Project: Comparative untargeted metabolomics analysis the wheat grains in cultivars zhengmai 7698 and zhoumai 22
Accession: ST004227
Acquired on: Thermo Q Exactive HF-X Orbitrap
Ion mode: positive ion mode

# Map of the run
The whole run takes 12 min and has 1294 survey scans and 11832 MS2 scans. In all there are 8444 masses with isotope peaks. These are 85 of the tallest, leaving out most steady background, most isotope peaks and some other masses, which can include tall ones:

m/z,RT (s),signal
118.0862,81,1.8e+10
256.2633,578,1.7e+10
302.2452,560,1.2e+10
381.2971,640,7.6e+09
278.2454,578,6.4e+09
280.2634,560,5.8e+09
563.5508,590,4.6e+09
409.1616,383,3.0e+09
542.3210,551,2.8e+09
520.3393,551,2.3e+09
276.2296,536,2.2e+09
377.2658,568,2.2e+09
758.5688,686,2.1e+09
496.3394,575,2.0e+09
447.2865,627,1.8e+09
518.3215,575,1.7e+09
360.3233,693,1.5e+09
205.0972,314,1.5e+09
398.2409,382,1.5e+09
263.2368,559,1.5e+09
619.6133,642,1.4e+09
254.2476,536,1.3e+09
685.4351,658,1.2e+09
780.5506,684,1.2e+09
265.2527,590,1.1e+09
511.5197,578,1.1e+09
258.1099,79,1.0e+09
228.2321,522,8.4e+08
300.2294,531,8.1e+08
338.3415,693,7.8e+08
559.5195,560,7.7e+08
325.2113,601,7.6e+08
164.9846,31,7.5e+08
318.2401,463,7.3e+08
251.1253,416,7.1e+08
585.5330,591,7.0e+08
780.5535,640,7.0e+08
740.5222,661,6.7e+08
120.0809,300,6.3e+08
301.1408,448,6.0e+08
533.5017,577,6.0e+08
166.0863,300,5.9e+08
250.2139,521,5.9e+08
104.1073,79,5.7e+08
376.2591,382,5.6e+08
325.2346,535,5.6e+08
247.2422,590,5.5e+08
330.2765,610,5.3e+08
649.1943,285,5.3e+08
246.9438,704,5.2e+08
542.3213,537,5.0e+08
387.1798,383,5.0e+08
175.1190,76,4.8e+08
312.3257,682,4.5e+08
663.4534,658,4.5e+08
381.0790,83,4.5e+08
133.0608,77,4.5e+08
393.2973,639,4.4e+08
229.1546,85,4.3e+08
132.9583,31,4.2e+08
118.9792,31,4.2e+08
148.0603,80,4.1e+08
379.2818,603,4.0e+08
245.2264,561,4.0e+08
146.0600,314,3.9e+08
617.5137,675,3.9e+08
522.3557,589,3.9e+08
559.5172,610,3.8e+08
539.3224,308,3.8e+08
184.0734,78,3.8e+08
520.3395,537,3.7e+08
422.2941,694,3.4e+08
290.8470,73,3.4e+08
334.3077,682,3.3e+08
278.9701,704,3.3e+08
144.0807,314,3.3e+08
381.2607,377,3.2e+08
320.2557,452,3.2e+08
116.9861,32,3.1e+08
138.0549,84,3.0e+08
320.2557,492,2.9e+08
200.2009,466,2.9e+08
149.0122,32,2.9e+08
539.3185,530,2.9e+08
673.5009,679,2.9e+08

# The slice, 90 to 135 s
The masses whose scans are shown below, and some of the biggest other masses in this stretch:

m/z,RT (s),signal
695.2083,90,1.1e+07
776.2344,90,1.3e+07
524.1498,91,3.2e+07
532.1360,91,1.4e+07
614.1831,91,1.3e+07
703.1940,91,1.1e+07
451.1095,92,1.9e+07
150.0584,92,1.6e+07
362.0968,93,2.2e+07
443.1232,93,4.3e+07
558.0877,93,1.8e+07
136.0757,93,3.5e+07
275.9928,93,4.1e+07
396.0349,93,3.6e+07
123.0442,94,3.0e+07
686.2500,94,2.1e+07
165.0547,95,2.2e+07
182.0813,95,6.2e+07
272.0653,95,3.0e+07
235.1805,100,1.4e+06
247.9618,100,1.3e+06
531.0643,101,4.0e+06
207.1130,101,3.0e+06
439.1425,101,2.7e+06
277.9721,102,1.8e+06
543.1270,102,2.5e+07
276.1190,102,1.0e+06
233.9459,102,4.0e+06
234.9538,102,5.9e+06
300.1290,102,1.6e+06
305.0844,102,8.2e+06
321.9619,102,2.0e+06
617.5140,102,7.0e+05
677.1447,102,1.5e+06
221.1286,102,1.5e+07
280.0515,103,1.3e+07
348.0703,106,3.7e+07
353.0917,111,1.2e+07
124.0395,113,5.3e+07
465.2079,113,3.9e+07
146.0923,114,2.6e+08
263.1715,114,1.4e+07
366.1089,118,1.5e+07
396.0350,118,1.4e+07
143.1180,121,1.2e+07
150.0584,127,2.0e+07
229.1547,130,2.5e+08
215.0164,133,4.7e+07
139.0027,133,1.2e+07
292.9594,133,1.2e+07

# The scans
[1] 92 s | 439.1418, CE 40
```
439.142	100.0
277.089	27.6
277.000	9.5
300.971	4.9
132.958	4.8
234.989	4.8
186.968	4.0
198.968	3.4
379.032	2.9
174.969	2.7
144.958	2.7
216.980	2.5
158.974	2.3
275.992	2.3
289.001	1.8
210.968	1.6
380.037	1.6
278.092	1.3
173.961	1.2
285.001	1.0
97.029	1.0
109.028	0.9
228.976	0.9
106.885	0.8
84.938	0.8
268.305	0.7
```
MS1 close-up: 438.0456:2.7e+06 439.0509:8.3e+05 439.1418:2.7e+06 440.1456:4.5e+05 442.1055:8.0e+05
Ion C15H28NaO13+, likely [M+Na]+ of C15H28O13; structure open.

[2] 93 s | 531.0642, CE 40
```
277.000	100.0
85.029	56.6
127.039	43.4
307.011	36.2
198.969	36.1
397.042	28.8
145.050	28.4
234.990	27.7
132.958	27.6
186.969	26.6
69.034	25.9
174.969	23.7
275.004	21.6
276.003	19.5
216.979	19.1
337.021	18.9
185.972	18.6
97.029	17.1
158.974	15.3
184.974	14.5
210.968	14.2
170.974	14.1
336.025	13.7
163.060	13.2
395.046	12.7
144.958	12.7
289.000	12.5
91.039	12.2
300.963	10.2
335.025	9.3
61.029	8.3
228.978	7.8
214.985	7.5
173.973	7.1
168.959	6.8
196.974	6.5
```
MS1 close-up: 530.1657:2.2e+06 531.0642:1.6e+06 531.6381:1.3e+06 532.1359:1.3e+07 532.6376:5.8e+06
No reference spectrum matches. Candidate ion formulas, none certain: C15H26NaO15P2+, score 0.10. Small ions: 127.039 C6H7O3+, 97.029 C5H5O2+, 91.039 C3H7O3+, 85.029 C4H5O2+, 69.034 C4H5O+, 61.029 C2H5O2+. The spectrum may be mixed.

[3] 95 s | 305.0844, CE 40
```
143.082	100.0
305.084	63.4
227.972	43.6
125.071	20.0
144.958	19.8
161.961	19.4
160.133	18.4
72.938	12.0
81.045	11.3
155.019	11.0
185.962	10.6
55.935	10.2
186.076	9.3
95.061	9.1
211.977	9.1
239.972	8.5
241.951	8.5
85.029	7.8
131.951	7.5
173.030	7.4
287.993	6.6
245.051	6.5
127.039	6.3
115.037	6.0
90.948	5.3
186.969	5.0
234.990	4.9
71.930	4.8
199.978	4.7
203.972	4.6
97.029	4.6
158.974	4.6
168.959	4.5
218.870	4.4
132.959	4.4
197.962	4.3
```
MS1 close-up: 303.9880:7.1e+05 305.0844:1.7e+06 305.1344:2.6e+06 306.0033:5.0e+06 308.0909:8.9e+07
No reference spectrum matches. No formula scored well. Small ions: 143.082 C6H11N2O2+, 127.039 C6H7O3+, 125.071 C6H9N2O+, 95.061 C5H7N2+, 85.029 C4H5O2+, 81.045 C4H5N2+. The spectrum may be mixed.

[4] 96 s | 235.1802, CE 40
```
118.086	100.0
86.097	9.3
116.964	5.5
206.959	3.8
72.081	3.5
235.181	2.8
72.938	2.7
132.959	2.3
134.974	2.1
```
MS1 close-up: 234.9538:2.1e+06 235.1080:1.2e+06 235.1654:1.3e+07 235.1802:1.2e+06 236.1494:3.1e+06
Tentative composition C14H23N2O+. A better scan would help confirm this. Some main peaks are unassigned, so the spectrum may be mixed. The spectrum may be mixed.

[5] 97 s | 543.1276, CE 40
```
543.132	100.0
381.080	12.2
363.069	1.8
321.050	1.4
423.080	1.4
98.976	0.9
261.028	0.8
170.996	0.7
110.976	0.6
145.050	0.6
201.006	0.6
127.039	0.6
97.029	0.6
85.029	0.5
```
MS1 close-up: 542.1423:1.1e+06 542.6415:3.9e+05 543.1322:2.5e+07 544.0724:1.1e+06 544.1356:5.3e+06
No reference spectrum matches. Candidate ion formulas, none certain: C22H27N2O12S+, score 0.17.

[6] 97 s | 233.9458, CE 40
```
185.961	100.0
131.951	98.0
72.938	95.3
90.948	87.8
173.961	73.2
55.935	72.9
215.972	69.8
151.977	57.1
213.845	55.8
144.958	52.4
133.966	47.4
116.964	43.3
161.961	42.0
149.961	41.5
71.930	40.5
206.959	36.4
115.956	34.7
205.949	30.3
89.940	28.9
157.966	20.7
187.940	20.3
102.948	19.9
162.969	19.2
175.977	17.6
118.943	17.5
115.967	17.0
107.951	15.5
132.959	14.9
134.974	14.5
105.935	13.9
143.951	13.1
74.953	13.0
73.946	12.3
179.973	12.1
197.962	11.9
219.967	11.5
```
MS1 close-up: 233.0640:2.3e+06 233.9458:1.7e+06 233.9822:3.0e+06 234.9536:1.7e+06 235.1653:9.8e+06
Reads as inorganic or metal-containing ion. Confidence 0.80. The spectrum may be mixed.

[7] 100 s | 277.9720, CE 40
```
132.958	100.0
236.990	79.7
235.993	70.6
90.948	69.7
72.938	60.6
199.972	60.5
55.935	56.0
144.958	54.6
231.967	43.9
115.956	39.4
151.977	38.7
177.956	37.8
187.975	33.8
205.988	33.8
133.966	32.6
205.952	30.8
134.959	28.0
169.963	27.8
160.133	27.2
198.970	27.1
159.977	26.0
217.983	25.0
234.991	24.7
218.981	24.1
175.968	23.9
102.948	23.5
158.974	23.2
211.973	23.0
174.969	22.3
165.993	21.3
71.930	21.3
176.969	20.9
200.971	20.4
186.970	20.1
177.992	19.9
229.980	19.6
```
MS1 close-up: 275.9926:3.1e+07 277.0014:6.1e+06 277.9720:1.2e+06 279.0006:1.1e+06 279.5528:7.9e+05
Reads as inorganic or metal-containing ion. Confidence 0.80. The spectrum may be mixed.

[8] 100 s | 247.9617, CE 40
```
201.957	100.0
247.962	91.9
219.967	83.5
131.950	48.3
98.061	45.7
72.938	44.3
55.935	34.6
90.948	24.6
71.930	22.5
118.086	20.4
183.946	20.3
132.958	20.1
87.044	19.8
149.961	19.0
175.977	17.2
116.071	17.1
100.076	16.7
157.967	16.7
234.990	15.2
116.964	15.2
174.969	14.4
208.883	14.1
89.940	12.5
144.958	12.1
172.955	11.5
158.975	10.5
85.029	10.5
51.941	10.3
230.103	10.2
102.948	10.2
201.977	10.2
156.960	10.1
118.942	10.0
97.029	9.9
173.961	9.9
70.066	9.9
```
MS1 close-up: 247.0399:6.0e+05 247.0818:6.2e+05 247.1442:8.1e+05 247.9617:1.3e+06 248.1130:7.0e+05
Reads as inorganic or metal-containing ion. Confidence 0.80.

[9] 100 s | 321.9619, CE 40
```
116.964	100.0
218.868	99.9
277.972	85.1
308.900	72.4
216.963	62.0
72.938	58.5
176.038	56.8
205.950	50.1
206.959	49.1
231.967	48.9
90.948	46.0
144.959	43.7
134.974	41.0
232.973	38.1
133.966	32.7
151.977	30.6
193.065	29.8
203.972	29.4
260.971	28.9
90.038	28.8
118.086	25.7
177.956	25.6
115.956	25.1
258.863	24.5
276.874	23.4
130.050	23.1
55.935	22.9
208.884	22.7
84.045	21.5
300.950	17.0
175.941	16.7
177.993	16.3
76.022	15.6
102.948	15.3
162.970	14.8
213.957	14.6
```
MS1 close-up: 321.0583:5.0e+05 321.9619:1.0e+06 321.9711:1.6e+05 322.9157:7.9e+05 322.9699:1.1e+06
Reads as inorganic or metal-containing ion. Confidence 0.80.

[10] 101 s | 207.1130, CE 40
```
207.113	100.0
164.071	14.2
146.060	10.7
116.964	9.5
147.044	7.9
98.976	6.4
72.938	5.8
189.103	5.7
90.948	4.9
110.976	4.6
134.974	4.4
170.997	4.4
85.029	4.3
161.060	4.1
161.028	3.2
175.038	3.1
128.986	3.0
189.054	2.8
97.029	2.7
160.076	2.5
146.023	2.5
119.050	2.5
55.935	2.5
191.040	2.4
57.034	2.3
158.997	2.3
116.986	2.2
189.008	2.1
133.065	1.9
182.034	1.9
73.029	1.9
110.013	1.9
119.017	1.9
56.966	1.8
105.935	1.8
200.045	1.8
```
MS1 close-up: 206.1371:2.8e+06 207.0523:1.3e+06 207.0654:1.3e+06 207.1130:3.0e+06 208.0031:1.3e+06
Ion C11H15N2O2+, likely [M+H]+ of C11H14N2O2; structure open. The spectrum may be mixed.

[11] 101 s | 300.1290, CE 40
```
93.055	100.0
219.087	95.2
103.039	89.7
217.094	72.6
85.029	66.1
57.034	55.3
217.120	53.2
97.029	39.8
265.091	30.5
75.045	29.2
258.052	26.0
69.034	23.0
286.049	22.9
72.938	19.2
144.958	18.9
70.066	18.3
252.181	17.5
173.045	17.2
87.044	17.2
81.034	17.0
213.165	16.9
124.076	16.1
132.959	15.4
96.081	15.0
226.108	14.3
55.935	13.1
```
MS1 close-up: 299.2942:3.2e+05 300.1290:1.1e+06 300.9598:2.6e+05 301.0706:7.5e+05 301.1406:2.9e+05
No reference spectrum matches. No formula scored well. Neutral losses: H2O + NH3 to 265.091. Small ions: 103.039 C4H7O3+, 97.029 C5H5O2+, 96.081 C6H10N+, 93.055 C3H9O3+, 87.044 C4H7O2+, 85.029 C4H5O2+, 81.034 C5H5O+, 75.045 C3H7O2+, 70.066 C4H8N+, 69.034 C4H5O+, 57.034 C3H5O+.

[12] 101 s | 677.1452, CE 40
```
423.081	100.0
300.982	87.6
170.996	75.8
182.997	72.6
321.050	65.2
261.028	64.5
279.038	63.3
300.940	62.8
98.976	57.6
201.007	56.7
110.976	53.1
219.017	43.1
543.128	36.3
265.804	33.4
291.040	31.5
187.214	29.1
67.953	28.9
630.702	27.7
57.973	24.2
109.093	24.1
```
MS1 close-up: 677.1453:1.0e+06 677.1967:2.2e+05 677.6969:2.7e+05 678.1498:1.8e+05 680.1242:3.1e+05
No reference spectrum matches. Candidate ion formulas, none certain: C21H35N4O17P2+, score 0.47.

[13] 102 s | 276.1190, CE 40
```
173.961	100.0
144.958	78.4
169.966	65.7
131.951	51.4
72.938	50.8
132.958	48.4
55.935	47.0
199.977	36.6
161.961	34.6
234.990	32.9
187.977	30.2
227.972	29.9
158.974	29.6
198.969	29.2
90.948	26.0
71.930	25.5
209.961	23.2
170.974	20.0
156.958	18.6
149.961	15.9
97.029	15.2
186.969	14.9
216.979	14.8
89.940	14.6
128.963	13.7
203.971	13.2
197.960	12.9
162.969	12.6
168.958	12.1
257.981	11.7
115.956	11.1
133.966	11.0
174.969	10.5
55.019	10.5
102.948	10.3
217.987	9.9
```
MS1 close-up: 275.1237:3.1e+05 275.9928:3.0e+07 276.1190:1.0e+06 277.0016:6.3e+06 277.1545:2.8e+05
Reads as inorganic or metal-containing ion. Confidence 0.80. The spectrum may be mixed.

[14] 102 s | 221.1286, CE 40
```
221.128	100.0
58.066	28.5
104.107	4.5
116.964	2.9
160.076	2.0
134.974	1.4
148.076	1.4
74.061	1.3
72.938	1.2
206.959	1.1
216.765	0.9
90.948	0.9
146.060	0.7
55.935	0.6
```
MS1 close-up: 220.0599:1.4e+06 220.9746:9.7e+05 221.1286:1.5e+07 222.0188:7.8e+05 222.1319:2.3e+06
Ion C12H17N2O2+, likely [M+H]+ of C12H16N2O2; structure open. Confidence 0.80.
Chance of each structure for C12H16N2O2 [M+H]+:
O=c1cccc2n1CC1CC2CN(CO)C1: 0.46
C[N+]1([O-])CC2CC(C1)c1cccc(=O)n1C2: 0.03
other: 0.51
Fragment ions:
m/z 221.128 precursor
m/z 160.076 C10H10NO+ (C2H7NO lost)
m/z 148.076 C9H10NO+ (C3H7NO lost)
m/z 74.061 C3H8NO+
m/z 58.066 C3H8N+

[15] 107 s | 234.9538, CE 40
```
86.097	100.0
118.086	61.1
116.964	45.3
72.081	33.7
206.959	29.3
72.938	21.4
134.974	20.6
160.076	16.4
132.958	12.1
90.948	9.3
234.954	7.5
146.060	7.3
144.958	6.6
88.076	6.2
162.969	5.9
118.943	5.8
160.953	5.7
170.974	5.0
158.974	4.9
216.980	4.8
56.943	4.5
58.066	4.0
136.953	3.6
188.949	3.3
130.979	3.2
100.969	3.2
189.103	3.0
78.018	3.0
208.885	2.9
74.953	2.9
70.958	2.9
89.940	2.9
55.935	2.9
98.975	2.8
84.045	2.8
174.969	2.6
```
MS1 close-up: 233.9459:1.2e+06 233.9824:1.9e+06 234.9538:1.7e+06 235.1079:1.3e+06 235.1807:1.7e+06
Reads as inorganic or metal-containing ion. Confidence 0.80. The spectrum may be mixed.

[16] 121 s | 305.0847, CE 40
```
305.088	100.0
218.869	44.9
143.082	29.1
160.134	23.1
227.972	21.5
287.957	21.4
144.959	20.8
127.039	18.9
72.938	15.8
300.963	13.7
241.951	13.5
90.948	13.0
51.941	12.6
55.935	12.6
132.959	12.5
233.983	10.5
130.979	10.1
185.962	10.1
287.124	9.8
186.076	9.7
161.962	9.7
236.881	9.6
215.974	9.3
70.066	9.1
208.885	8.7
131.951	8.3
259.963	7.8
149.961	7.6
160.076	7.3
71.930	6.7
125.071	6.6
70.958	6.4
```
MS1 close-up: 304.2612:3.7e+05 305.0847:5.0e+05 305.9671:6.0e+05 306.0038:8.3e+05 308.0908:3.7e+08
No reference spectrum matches. No formula scored well. Small ions: 143.082 C6H11N2O2+, 127.039 C6H7O3+, 125.071 C6H9N2O+, 70.066 C4H8N+.

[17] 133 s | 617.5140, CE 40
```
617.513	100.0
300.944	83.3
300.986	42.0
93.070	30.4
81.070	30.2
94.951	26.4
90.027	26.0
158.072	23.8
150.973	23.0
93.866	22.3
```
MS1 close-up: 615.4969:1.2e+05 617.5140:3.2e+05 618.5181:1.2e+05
Tentative composition C39H69O5+. Some main peaks are unassigned, so the spectrum may be mixed.

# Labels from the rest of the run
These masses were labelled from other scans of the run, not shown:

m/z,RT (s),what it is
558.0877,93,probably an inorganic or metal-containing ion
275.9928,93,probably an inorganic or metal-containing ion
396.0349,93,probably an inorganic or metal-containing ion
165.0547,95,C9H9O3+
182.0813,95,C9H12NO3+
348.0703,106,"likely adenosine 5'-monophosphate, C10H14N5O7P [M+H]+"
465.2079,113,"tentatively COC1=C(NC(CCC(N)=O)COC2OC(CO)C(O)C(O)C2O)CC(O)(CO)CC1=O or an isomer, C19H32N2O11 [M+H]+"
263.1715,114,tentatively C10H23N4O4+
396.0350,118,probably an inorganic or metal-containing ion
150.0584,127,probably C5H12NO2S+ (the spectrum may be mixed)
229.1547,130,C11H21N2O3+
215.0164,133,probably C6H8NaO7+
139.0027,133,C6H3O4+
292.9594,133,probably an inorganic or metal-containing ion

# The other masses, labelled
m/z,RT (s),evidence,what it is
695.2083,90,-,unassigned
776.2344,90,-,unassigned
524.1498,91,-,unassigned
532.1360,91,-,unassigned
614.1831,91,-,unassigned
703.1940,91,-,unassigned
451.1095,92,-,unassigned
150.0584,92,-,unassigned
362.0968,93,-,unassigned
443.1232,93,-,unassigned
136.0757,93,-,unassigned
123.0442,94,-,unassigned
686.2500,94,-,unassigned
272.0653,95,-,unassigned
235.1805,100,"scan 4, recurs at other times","tentatively C14H23N2O+ (the spectrum may be mixed) (perhaps background, or a peak's tail)"
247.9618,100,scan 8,probably an inorganic or metal-containing ion
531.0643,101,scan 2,unassigned
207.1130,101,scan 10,probably C11H14N2O2 [M+H]+ (the spectrum may be mixed)
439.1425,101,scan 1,probably C15H28O13 [M+Na]+
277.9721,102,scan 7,probably an inorganic or metal-containing ion
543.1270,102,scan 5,unassigned
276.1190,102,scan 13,probably an inorganic or metal-containing ion
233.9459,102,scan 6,probably an inorganic or metal-containing ion
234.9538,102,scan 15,probably an inorganic or metal-containing ion
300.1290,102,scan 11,unassigned
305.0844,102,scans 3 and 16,unassigned
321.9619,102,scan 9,probably an inorganic or metal-containing ion
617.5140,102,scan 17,tentatively C39H69O5+ (the spectrum may be mixed)
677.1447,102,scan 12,unassigned
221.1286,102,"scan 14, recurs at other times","probably C12H16N2O2 [M+H]+ (perhaps background, or a peak's tail)"
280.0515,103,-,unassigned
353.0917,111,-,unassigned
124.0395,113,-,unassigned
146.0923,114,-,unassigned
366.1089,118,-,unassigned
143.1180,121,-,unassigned